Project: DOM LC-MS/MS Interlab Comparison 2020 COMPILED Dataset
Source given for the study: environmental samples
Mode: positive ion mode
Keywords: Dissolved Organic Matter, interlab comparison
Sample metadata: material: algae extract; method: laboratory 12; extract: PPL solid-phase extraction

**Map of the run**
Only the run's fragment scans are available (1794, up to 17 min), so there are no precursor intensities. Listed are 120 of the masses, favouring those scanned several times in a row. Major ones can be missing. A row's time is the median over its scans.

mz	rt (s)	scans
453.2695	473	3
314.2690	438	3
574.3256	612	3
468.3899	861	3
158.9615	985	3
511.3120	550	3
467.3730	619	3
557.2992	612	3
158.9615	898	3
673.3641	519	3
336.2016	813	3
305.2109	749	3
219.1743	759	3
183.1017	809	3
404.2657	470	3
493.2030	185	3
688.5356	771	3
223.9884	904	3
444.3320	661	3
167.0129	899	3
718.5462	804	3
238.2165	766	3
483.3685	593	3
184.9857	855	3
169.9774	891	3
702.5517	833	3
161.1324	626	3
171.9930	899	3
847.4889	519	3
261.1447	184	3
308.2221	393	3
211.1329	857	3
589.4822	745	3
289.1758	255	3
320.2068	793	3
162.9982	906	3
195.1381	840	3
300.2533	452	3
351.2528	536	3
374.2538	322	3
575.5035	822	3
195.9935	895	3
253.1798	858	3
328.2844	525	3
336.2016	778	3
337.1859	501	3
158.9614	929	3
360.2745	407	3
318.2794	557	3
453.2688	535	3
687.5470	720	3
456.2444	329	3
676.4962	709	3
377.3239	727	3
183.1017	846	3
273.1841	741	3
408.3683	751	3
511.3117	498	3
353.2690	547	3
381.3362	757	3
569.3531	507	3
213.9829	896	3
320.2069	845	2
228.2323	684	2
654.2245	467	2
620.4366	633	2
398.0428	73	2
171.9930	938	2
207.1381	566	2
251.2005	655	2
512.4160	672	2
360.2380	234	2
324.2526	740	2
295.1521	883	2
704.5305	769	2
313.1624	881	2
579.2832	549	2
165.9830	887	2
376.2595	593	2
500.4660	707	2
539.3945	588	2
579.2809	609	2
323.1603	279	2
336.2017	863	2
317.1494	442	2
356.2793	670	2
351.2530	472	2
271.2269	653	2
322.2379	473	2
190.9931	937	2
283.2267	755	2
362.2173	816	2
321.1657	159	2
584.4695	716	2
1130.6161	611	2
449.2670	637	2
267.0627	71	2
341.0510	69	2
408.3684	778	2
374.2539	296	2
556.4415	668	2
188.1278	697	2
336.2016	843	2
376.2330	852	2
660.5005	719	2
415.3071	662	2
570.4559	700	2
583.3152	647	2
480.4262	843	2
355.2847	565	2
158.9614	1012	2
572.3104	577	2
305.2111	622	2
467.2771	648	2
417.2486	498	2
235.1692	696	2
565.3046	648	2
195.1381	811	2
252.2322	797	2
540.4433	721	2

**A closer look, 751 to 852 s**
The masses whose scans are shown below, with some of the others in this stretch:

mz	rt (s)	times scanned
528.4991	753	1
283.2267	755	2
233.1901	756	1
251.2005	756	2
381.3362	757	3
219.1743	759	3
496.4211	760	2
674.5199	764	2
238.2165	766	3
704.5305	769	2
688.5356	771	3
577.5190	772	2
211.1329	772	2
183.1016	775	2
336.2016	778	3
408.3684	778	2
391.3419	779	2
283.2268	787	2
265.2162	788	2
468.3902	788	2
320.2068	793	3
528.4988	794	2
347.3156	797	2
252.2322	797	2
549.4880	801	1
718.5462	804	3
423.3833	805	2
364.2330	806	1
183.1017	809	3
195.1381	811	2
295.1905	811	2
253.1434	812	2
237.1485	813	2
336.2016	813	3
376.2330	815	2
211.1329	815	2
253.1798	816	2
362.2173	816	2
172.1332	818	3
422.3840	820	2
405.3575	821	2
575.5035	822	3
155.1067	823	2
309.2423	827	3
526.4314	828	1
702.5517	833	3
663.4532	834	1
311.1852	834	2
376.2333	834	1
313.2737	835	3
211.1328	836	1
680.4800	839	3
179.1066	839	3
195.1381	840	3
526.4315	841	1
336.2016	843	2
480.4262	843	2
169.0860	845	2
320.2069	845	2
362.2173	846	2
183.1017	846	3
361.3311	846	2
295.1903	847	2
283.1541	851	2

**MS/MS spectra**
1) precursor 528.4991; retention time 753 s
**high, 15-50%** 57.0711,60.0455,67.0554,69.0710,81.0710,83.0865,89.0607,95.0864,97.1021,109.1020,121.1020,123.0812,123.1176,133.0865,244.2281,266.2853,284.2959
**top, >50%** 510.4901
The ion is C32H66NO4+. Estimated probability 1.00.
Peaks: 510.4901 C32H64NO3+ (H2O lost); 284.2959 C18H38NO+; 266.2853 C18H36N+; 244.2281 C14H30NO2+; 109.1020 C8H13+; 97.1021 C7H13+; 95.0864 C7H11+; 83.0865 C6H11+; 81.0710 C6H9+; 69.0710 C5H9+; 67.0554 C5H7+; 60.0455 C2H6NO+; 57.0711 C4H9+

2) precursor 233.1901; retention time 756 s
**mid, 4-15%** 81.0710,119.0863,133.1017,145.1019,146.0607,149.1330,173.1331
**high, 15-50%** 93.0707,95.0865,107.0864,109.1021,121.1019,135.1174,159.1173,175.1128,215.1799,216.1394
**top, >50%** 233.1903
The ion is C16H25O+. Estimated probability 1.00.
Peaks: 233.1903 C16H25O+ precursor; 215.1799 C16H23+ (H2O lost); 175.1128 C12H15O+ (C4H10 lost); 173.1331 C13H17+ (C3H8O lost); 159.1173 C12H15+ (C4H10O lost); 149.1330 C11H17+ (C5H8O lost); 145.1019 C11H13+ (C5H12O lost); 119.0863 C9H11+ (C7H14O lost); 109.1021 C8H13+ (C8H12O lost); 107.0864 C8H11+ (C8H14O lost); 95.0865 C7H11+ (C9H14O lost); 93.0707 C7H9+ (C9H16O lost); 81.0710 C6H9+ (C10H16O lost)

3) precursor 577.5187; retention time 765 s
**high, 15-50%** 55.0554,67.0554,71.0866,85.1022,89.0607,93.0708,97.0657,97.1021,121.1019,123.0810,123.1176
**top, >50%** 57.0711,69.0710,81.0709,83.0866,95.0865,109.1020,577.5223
The ion is C37H69O4+. Estimated probability 0.98.
Peaks: 577.5223 C37H69O4+ precursor; 109.1020 C8H13+; 97.1021 C7H13+; 97.0657 C6H9O+; 95.0865 C7H11+; 93.0708 C7H9+; 85.1022 C6H13+; 83.0866 C6H11+; 81.0709 C6H9+; 71.0866 C5H11+; 69.0710 C5H9+; 67.0554 C5H7+; 57.0711 C4H9+; 55.0554 C4H7+

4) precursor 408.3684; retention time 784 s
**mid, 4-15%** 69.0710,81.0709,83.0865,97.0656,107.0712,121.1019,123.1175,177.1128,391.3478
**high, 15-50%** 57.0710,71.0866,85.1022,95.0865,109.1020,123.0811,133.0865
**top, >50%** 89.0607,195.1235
Likely formula C22H46O5 ([M+NH4]+, ion C22H50NO5+). Estimated probability 0.91.
Peaks: 195.1235 C8H19O5+; 109.1020 C8H13+; 107.0712 C4H11O3+; 97.0656 C6H9O+; 95.0865 C7H11+; 85.1022 C6H13+; 83.0865 C6H11+; 81.0709 C6H9+; 71.0866 C5H11+; 69.0710 C5H9+; 57.0710 C4H9+
Structure candidates for C22H46O5 [M+NH4]+, most likely first: 2-[2-[2-(2-tetradecoxyethoxy)ethoxy]ethoxy]ethanol, CCCCCCCCCCCCCCOCCOCCOCCOCCO, p=44%; not listed, p=56%

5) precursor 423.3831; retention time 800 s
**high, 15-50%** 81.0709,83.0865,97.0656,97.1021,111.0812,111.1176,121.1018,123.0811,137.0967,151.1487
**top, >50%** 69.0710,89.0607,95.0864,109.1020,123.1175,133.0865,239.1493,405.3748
Likely formula C27H50O3 ([M+H]+, ion C27H51O3+). Estimated probability 0.90.
Peaks: 405.3748 C27H49O2+ (H2O lost); 151.1487 C11H19+; 111.1176 C8H15+; 111.0812 C7H11O+; 109.1020 C8H13+; 97.1021 C7H13+; 97.0656 C6H9O+; 95.0864 C7H11+; 83.0865 C6H11+; 81.0709 C6H9+; 69.0710 C5H9+

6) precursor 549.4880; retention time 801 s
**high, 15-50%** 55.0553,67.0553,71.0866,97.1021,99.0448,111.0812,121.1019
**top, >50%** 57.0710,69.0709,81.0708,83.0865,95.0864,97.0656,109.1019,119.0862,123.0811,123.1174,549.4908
The ion is C35H65O4+. Estimated probability 1.00. Class: Glycerolipids.
Peaks: 549.4908 C35H65O4+ precursor; 119.0862 C9H11+; 111.0812 C7H11O+; 109.1019 C8H13+; 99.0448 C5H7O2+; 97.1021 C7H13+; 97.0656 C6H9O+; 95.0864 C7H11+; 83.0865 C6H11+; 81.0708 C6H9+; 71.0866 C5H11+; 69.0709 C5H9+; 67.0553 C5H7+; 57.0710 C4H9+; 55.0553 C4H7+

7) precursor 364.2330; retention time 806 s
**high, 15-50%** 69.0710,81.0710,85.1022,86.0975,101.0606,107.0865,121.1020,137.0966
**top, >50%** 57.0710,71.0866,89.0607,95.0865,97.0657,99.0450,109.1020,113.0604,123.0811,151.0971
The ion is C17H34NO7+. Estimated probability 0.99.
Peaks: 151.0971 C6H15O4+; 113.0604 C6H9O2+; 109.1020 C8H13+; 107.0865 C8H11+; 101.0606 C5H9O2+; 99.0450 C5H7O2+; 97.0657 C6H9O+; 95.0865 C7H11+; 89.0607 C4H9O2+; 85.1022 C6H13+; 81.0710 C6H9+; 71.0866 C5H11+; 69.0710 C5H9+; 57.0710 C4H9+

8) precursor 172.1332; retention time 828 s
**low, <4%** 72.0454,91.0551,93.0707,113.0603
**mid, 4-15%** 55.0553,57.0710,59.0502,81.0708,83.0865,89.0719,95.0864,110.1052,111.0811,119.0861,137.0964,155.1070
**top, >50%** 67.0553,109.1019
The ion is C9H18NO2+. Estimated probability 1.00.
Peaks: 155.1070 C9H15O2+ (NH3 lost); 119.0861 C9H11+ (2 H2O + NH3 lost); 111.0811 C7H11O+ (C2H7NO lost); 109.1019 C8H13+ (CH5NO2 lost); 95.0864 C7H11+ (C2H7NO2 lost); 83.0865 C6H11+ (C3H7NO2 lost); 81.0708 C6H9+ (C3H9NO2 lost); 67.0553 C5H7+ (C4H11NO2 lost); 59.0502 C3H7O+ (C6H11NO lost); 57.0710 C4H9+ (C5H9NO2 lost); 55.0553 C4H7+ (C5H11NO2 lost)

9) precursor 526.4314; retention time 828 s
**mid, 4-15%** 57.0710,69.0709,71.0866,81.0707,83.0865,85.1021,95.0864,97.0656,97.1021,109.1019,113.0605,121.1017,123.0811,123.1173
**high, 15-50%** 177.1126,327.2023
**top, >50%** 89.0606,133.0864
Likely formula C27H56O8 ([M+NH4]+, ion C27H60NO8+). Estimated probability 0.92. Class: Organooxygen compounds.
Peaks: 327.2023 C14H31O8+ (C13H29N lost); 113.0605 C6H9O2+; 109.1019 C8H13+; 97.1021 C7H13+; 97.0656 C6H9O+; 95.0864 C7H11+; 85.1021 C6H13+; 83.0865 C6H11+; 81.0707 C6H9+; 71.0866 C5H11+; 69.0709 C5H9+; 57.0710 C4H9+
Structure candidates for C27H56O8 [M+NH4]+, most likely first: CCCCCCCCCCCCCOCCOCCOCCOCCOCCOCCOCCO, p=19%; CCCCCCCCCCCC(C)OCCOCCOCCOCCOCCOCCOCCO (in silico), p=10%; not listed, p=71%

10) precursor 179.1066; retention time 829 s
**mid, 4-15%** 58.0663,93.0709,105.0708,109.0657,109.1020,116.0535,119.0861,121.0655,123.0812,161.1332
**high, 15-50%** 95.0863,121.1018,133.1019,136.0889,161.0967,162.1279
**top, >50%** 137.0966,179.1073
The ion is C11H15O2+. Estimated probability 1.00. Class: Organooxygen compounds.
Peaks: 179.1073 C11H15O2+ precursor; 161.0967 C11H13O+ (H2O lost); 136.0889 C9H12O+•; 121.0655 C8H9O+ (C3H6O lost); 119.0861 C9H11+ (C2H4O2 lost); 109.1020 C8H13+ (C3H2O2 lost); 109.0657 C7H9O+ (C4H6O lost); 105.0708 C8H9+ (C3H6O2 lost); 95.0863 C7H11+ (C4H4O2 lost); 93.0709 C7H9+ (C4H6O2 lost)

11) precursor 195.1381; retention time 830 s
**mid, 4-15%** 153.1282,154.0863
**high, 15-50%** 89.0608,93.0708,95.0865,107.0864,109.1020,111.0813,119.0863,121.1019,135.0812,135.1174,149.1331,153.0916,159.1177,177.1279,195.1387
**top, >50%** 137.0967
The ion is C12H19O2+. Estimated probability 1.00.
Peaks: 195.1387 C12H19O2+ precursor; 177.1279 C12H17O+ (H2O lost); 159.1177 C12H15+ (2 H2O lost); 153.1282 C10H17O+ (C2H2O lost); 153.0916 C9H13O2+ (C3H6 lost); 149.1331 C11H17+ (CH2O2 lost); 135.0812 C9H11O+ (C3H8O lost); 119.0863 C9H11+ (C3H8O2 lost); 111.0813 C7H11O+ (C5H8O lost); 109.1020 C8H13+ (C4H6O2 lost); 107.0864 C8H11+ (C4H8O2 lost); 95.0865 C7H11+ (C5H8O2 lost); 93.0708 C7H9+ (C5H10O2 lost)

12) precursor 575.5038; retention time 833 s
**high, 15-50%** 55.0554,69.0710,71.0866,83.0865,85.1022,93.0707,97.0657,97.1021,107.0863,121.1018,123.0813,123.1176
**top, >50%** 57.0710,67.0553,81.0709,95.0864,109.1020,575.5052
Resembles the [M+H-H2O]+ spectrum of DG 34:1 (m/z 577.5190); the precursor differs by -H2. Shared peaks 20, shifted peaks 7. That gives C37H67O4+. The formula is firmer than the structure.
Peaks: 575.5052 C37H67O4+ precursor; 109.1020 C8H13+; 107.0863 C8H11+; 97.1021 C7H13+; 97.0657 C6H9O+; 95.0864 C7H11+; 93.0707 C7H9+; 85.1022 C6H13+; 83.0865 C6H11+; 81.0709 C6H9+; 71.0866 C5H11+; 69.0710 C5H9+; 67.0553 C5H7+; 57.0710 C4H9+; 55.0554 C4H7+

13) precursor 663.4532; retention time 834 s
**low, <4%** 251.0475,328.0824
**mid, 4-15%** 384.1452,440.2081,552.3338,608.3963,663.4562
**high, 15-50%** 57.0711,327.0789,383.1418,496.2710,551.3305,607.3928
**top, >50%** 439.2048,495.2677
C42H63O4P, seen as [M+H]+. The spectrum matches Tris(2,4-di-tert-butylphenyl)phosphate, CC(C)(C)c1ccc(OP(=O)(Oc2ccc(C(C)(C)C)cc2C(C)(C)C)Oc2ccc(C(C)(C)C)cc2C(C)(C)C)c(C(C)(C)C)c1 (MSI level 2). Stereochemistry is not determined.
Peaks: 663.4562 C42H64O4P+ precursor; 607.3928 C38H56O4P+ (C4H8 lost); 551.3305 C34H48O4P+ (C8H16 lost); 495.2677 C30H40O4P+ (C12H24 lost); 439.2048 C26H32O4P+; 383.1418 C22H24O4P+; 327.0789 C18H16O4P+

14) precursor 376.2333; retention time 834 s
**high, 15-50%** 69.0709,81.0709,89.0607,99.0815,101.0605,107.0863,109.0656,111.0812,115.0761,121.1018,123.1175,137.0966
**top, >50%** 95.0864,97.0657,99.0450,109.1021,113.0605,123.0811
Likely formula C18H30O7 ([M+NH4]+, ion C18H34NO7+). Estimated probability 0.91.
Peaks: 115.0761 C6H11O2+; 113.0605 C6H9O2+; 111.0812 C7H11O+; 109.1021 C8H13+; 109.0656 C7H9O+; 107.0863 C8H11+; 101.0605 C5H9O2+; 99.0815 C6H11O+; 99.0450 C5H7O2+; 97.0657 C6H9O+; 95.0864 C7H11+; 89.0607 C4H9O2+; 81.0709 C6H9+; 69.0709 C5H9+

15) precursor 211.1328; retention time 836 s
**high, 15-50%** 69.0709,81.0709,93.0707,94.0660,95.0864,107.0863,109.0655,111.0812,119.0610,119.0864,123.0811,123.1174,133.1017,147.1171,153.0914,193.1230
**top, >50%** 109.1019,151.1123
Likely formula C12H18O3 ([M+H]+, ion C12H19O3+). Estimated probability 0.86.
Peaks: 193.1230 C12H17O2+ (H2O lost); 153.0914 C9H13O2+ (C3H6O lost); 151.1123 C10H15O+ (C2H4O2 lost); 147.1171 C11H15+ (CH2O2 + H2O lost); 119.0864 C9H11+ (C3H8O3 lost); 111.0812 C7H11O+ (C5H8O2 lost); 109.1019 C8H13+ (C4H6O3 lost); 109.0655 C7H9O+ (C5H10O2 lost); 107.0863 C8H11+ (C4H8O3 lost); 95.0864 C7H11+ (C5H8O3 lost); 93.0707 C7H9+ (C5H10O3 lost); 81.0709 C6H9+ (C6H10O3 lost); 69.0709 C5H9+ (C7H10O3 lost)

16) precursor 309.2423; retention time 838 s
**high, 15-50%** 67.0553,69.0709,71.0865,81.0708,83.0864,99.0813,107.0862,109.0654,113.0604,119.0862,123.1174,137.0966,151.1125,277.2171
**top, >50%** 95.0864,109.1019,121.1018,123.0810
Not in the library, but it fragments like FA 18:3;O offset by +14.0157 = +CH2. 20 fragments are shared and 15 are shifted. Ion C19H33O3+, neutral C19H32O3. Probably one more CH2 (methylated form or homolog); the site is not known. The link is tentative.
Peaks: 277.2171 C18H29O2+ (CH4O lost); 151.1125 C10H15O+ (C9H18O2 lost); 119.0862 C9H11+ (C10H22O3 lost); 109.1019 C8H13+; 109.0654 C7H9O+; 107.0862 C8H11+; 99.0813 C6H11O+; 95.0864 C7H11+; 83.0864 C6H11+; 81.0708 C6H9+; 71.0865 C5H11+; 69.0709 C5H9+; 67.0553 C5H7+

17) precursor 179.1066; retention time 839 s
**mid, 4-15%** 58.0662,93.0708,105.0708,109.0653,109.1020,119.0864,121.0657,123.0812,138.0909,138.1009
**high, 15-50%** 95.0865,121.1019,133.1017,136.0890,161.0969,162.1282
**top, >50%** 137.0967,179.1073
The ion is C11H15O2+. Estimated probability 1.00.
Peaks: 179.1073 C11H15O2+ precursor; 161.0969 C11H13O+ (H2O lost); 136.0890 C9H12O+•; 121.0657 C8H9O+ (C3H6O lost); 119.0864 C9H11+ (C2H4O2 lost); 109.1020 C8H13+ (C3H2O2 lost); 109.0653 C7H9O+ (C4H6O lost); 105.0708 C8H9+ (C3H6O2 lost); 95.0865 C7H11+ (C4H4O2 lost); 93.0708 C7H9+ (C4H6O2 lost)

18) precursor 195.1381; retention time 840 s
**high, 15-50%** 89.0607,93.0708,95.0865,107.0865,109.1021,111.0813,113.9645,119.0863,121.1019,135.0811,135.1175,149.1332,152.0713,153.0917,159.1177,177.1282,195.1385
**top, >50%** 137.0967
The ion is C12H19O2+. Estimated probability 1.00.
Peaks: 195.1385 C12H19O2+ precursor; 177.1282 C12H17O+ (H2O lost); 159.1177 C12H15+ (2 H2O lost); 153.0917 C9H13O2+ (C3H6 lost); 149.1332 C11H17+ (CH2O2 lost); 135.0811 C9H11O+ (C3H8O lost); 119.0863 C9H11+ (C3H8O2 lost); 111.0813 C7H11O+ (C5H8O lost); 109.1021 C8H13+ (C4H6O2 lost); 107.0865 C8H11+ (C4H8O2 lost); 95.0865 C7H11+ (C5H8O2 lost); 93.0708 C7H9+ (C5H10O2 lost)

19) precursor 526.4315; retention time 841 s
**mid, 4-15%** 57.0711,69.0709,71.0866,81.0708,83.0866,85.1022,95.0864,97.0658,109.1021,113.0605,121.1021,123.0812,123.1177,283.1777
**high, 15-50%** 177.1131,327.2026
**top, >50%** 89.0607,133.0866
Likely formula C27H56O8 ([M+NH4]+, ion C27H60NO8+). Estimated probability 0.93.
Peaks: 327.2026 C14H31O8+ (C13H29N lost); 283.1777 C12H27O7+; 113.0605 C6H9O2+; 109.1021 C8H13+; 97.0658 C6H9O+; 95.0864 C7H11+; 85.1022 C6H13+; 83.0866 C6H11+; 81.0708 C6H9+; 71.0866 C5H11+; 69.0709 C5H9+; 57.0711 C4H9+
Structure candidates for C27H56O8 [M+NH4]+, most likely first: CCCCCCCCCCCCCOCCOCCOCCOCCOCCOCCOCCO, p=19%; CCCCCCCCCCCC(C)OCCOCCOCCOCCOCCOCCOCCO (in silico), p=10%; not listed, p=71%

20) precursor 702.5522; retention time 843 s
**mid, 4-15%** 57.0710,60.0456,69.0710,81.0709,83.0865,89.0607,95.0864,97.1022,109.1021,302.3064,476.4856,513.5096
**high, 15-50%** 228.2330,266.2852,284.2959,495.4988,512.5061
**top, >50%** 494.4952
Likely formula C39H75NO9 ([M+H]+, ion C39H76NO9+). Estimated probability 0.83. Class: Sphingolipids.
Peaks: 512.5061 C32H66NO3+ (C7H10O6 lost); 494.4952 C32H64NO2+; 476.4856 C32H62NO+; 302.3064 C18H40NO2+; 284.2959 C18H38NO+; 266.2852 C18H36N+; 228.2330 C14H30NO+; 109.1021 C8H13+; 97.1022 C7H13+; 95.0864 C7H11+; 83.0865 C6H11+; 81.0709 C6H9+; 69.0710 C5H9+; 60.0456 C2H6NO+; 57.0710 C4H9+

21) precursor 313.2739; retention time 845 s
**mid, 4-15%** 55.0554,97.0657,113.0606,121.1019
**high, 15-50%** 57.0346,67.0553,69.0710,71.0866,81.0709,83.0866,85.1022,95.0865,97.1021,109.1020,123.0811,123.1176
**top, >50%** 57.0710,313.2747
The ion is C19H37O3+. Estimated probability 1.00.
Peaks: 313.2747 C19H37O3+ precursor; 113.0606 C6H9O2+; 109.1020 C8H13+; 97.1021 C7H13+; 97.0657 C6H9O+; 95.0865 C7H11+; 85.1022 C6H13+; 83.0866 C6H11+; 81.0709 C6H9+; 71.0866 C5H11+; 69.0710 C5H9+; 67.0553 C5H7+; 57.0710 C4H9+; 57.0346 C3H5O+; 55.0554 C4H7+

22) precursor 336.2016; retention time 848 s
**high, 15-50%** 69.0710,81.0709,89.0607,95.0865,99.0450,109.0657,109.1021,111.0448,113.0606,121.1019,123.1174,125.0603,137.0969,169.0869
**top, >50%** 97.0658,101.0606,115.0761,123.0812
Likely formula C15H26O7 ([M+NH4]+, ion C15H30NO7+). Estimated probability 0.86.
Peaks: 169.0869 C9H13O3+; 125.0603 C7H9O2+; 115.0761 C6H11O2+; 113.0606 C6H9O2+; 111.0448 C6H7O2+; 109.1021 C8H13+; 109.0657 C7H9O+; 101.0606 C5H9O2+; 99.0450 C5H7O2+; 97.0658 C6H9O+; 95.0865 C7H11+; 89.0607 C4H9O2+; 81.0709 C6H9+; 69.0710 C5H9+

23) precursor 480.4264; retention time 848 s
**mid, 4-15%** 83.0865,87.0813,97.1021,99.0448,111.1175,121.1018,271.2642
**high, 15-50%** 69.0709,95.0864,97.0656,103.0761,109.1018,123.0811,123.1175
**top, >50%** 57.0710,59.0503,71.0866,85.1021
Ion formula probably C26H58NO6+. Estimated probability 0.62.
Peaks: 111.1175 C8H15+; 109.1018 C8H13+; 103.0761 C5H11O2+; 99.0448 C5H7O2+; 97.1021 C7H13+; 97.0656 C6H9O+; 95.0864 C7H11+; 87.0813 C5H11O+; 85.1021 C6H13+; 83.0865 C6H11+; 71.0866 C5H11+; 69.0709 C5H9+; 59.0503 C3H7O+; 57.0710 C4H9+

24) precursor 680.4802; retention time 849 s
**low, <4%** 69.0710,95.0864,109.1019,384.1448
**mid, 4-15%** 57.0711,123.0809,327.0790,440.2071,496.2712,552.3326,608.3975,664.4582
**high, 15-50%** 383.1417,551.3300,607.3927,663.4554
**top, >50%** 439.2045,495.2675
[M+NH4]+ of C42H63O4P, probably Tris(2,4-di-tert-butylphenyl)phosphate, CC(C)(C)c1ccc(OP(=O)(Oc2ccc(C(C)(C)C)cc2C(C)(C)C)Oc2ccc(C(C)(C)C)cc2C(C)(C)C)c(C(C)(C)C)c1. Estimated probability 0.86. Class: Organic phosphoric acids and derivatives.
Peaks: 663.4554 C42H64O4P+ (NH3 lost); 607.3927 C38H56O4P+ (C4H11N lost); 551.3300 C34H48O4P+ (C8H19N lost); 495.2675 C30H40O4P+ (C12H27N lost); 439.2045 C26H32O4P+; 383.1417 C22H24O4P+; 327.0790 C18H16O4P+; 57.0711 C4H9+ (*C(C)(C)C)
Structure candidates for C42H63O4P [M+NH4]+, most likely first: Tris(2,4-di-tert-butylphenyl)phosphate, CC(C)(C)c1ccc(OP(=O)(Oc2ccc(C(C)(C)C)cc2C(C)(C)C)Oc2ccc(C(C)(C)C)cc2C(C)(C)C)c(C(C)(C)C)c1, p=86%; not listed, p=14%

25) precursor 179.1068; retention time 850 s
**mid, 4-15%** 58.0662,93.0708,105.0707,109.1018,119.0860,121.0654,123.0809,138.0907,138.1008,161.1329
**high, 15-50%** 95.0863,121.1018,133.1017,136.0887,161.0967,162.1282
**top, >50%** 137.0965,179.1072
The ion is C11H15O2+. Estimated probability 1.00. Class: Organooxygen compounds.
Peaks: 179.1072 C11H15O2+ precursor; 161.0967 C11H13O+ (H2O lost); 136.0887 C9H12O+•; 121.0654 C8H9O+ (C3H6O lost); 119.0860 C9H11+ (C2H4O2 lost); 109.1018 C8H13+ (C3H2O2 lost); 105.0707 C8H9+ (C3H6O2 lost); 95.0863 C7H11+ (C4H4O2 lost); 93.0708 C7H9+ (C4H6O2 lost)

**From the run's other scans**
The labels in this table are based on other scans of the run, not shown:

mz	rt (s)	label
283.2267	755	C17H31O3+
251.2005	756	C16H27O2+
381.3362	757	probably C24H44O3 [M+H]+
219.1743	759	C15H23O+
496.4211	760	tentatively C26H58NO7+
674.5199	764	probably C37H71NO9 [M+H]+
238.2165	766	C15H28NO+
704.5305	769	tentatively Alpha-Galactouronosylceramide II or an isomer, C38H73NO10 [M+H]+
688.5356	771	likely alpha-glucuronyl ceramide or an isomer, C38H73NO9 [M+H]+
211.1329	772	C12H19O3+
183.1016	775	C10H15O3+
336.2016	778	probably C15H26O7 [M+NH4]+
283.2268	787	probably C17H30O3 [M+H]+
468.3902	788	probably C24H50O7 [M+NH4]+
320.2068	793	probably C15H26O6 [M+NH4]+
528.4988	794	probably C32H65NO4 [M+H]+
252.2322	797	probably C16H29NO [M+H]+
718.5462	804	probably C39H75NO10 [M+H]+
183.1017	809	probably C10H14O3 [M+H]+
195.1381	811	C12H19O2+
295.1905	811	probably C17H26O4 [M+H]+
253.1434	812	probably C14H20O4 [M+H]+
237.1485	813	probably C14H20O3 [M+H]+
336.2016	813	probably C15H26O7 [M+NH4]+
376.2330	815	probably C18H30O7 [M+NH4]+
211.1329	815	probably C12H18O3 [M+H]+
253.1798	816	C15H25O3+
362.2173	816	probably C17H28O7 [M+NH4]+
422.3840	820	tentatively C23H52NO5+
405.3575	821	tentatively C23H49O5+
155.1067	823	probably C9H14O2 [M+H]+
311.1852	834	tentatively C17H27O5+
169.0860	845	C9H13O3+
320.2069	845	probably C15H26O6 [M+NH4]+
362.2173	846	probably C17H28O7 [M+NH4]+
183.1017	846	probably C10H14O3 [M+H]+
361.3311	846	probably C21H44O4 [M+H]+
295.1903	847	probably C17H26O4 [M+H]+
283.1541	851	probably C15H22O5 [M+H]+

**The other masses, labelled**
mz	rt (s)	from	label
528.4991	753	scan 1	C32H66NO4+
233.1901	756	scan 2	C16H25O+
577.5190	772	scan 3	C37H69O4+
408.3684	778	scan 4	probably C22H46O5 [M+NH4]+
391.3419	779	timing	probably [M+H]+ of the molecule that gives 408.3684 (C22H46O5)
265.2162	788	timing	probably [M+H-H2O]+ of the molecule that gives 283.2268 (C17H30O3)
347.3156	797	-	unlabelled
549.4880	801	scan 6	C35H65O4+
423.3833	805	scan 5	probably C27H50O3 [M+H]+
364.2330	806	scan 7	C17H34NO7+
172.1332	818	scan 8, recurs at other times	C9H18NO2+ (perhaps background, or a peak's tail)
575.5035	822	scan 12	C37H67O4+
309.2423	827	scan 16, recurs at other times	C19H33O3+ (perhaps background, or a peak's tail)
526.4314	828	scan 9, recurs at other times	probably C27H56O8 [M+NH4]+ (perhaps background, or a peak's tail)
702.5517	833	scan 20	probably C39H75NO9 [M+H]+
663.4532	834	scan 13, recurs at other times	putatively Tris(2,4-di-tert-butylphenyl)phosphate, C42H63O4P [M+H]+, usually a lab contaminant (perhaps background, or a peak's tail)
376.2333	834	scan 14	probably C18H30O7 [M+NH4]+
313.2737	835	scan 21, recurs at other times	C19H37O3+ (perhaps background, or a peak's tail)
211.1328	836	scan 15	probably C12H18O3 [M+H]+
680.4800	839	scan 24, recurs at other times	likely Tris(2,4-di-tert-butylphenyl)phosphate, C42H63O4P [M+NH4]+, usually a lab contaminant (perhaps background, or a peak's tail)
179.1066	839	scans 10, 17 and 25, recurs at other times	C11H15O2+ (perhaps background, or a peak's tail)
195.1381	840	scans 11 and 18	C12H19O2+
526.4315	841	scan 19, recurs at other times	probably C27H56O8 [M+NH4]+ (perhaps background, or a peak's tail)
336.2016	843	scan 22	probably C15H26O7 [M+NH4]+
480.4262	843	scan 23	tentatively C26H58NO6+

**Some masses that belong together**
- At 778 s, 2 masses probably come from one molecule, C22H46O5: 408.3684 [M+NH4]+ and 391.3419 [M+H]+.
- At 787 s, 2 masses probably come from one molecule, C17H30O3: 283.2268 [M+H]+ and 265.2162 [M+H-H2O]+.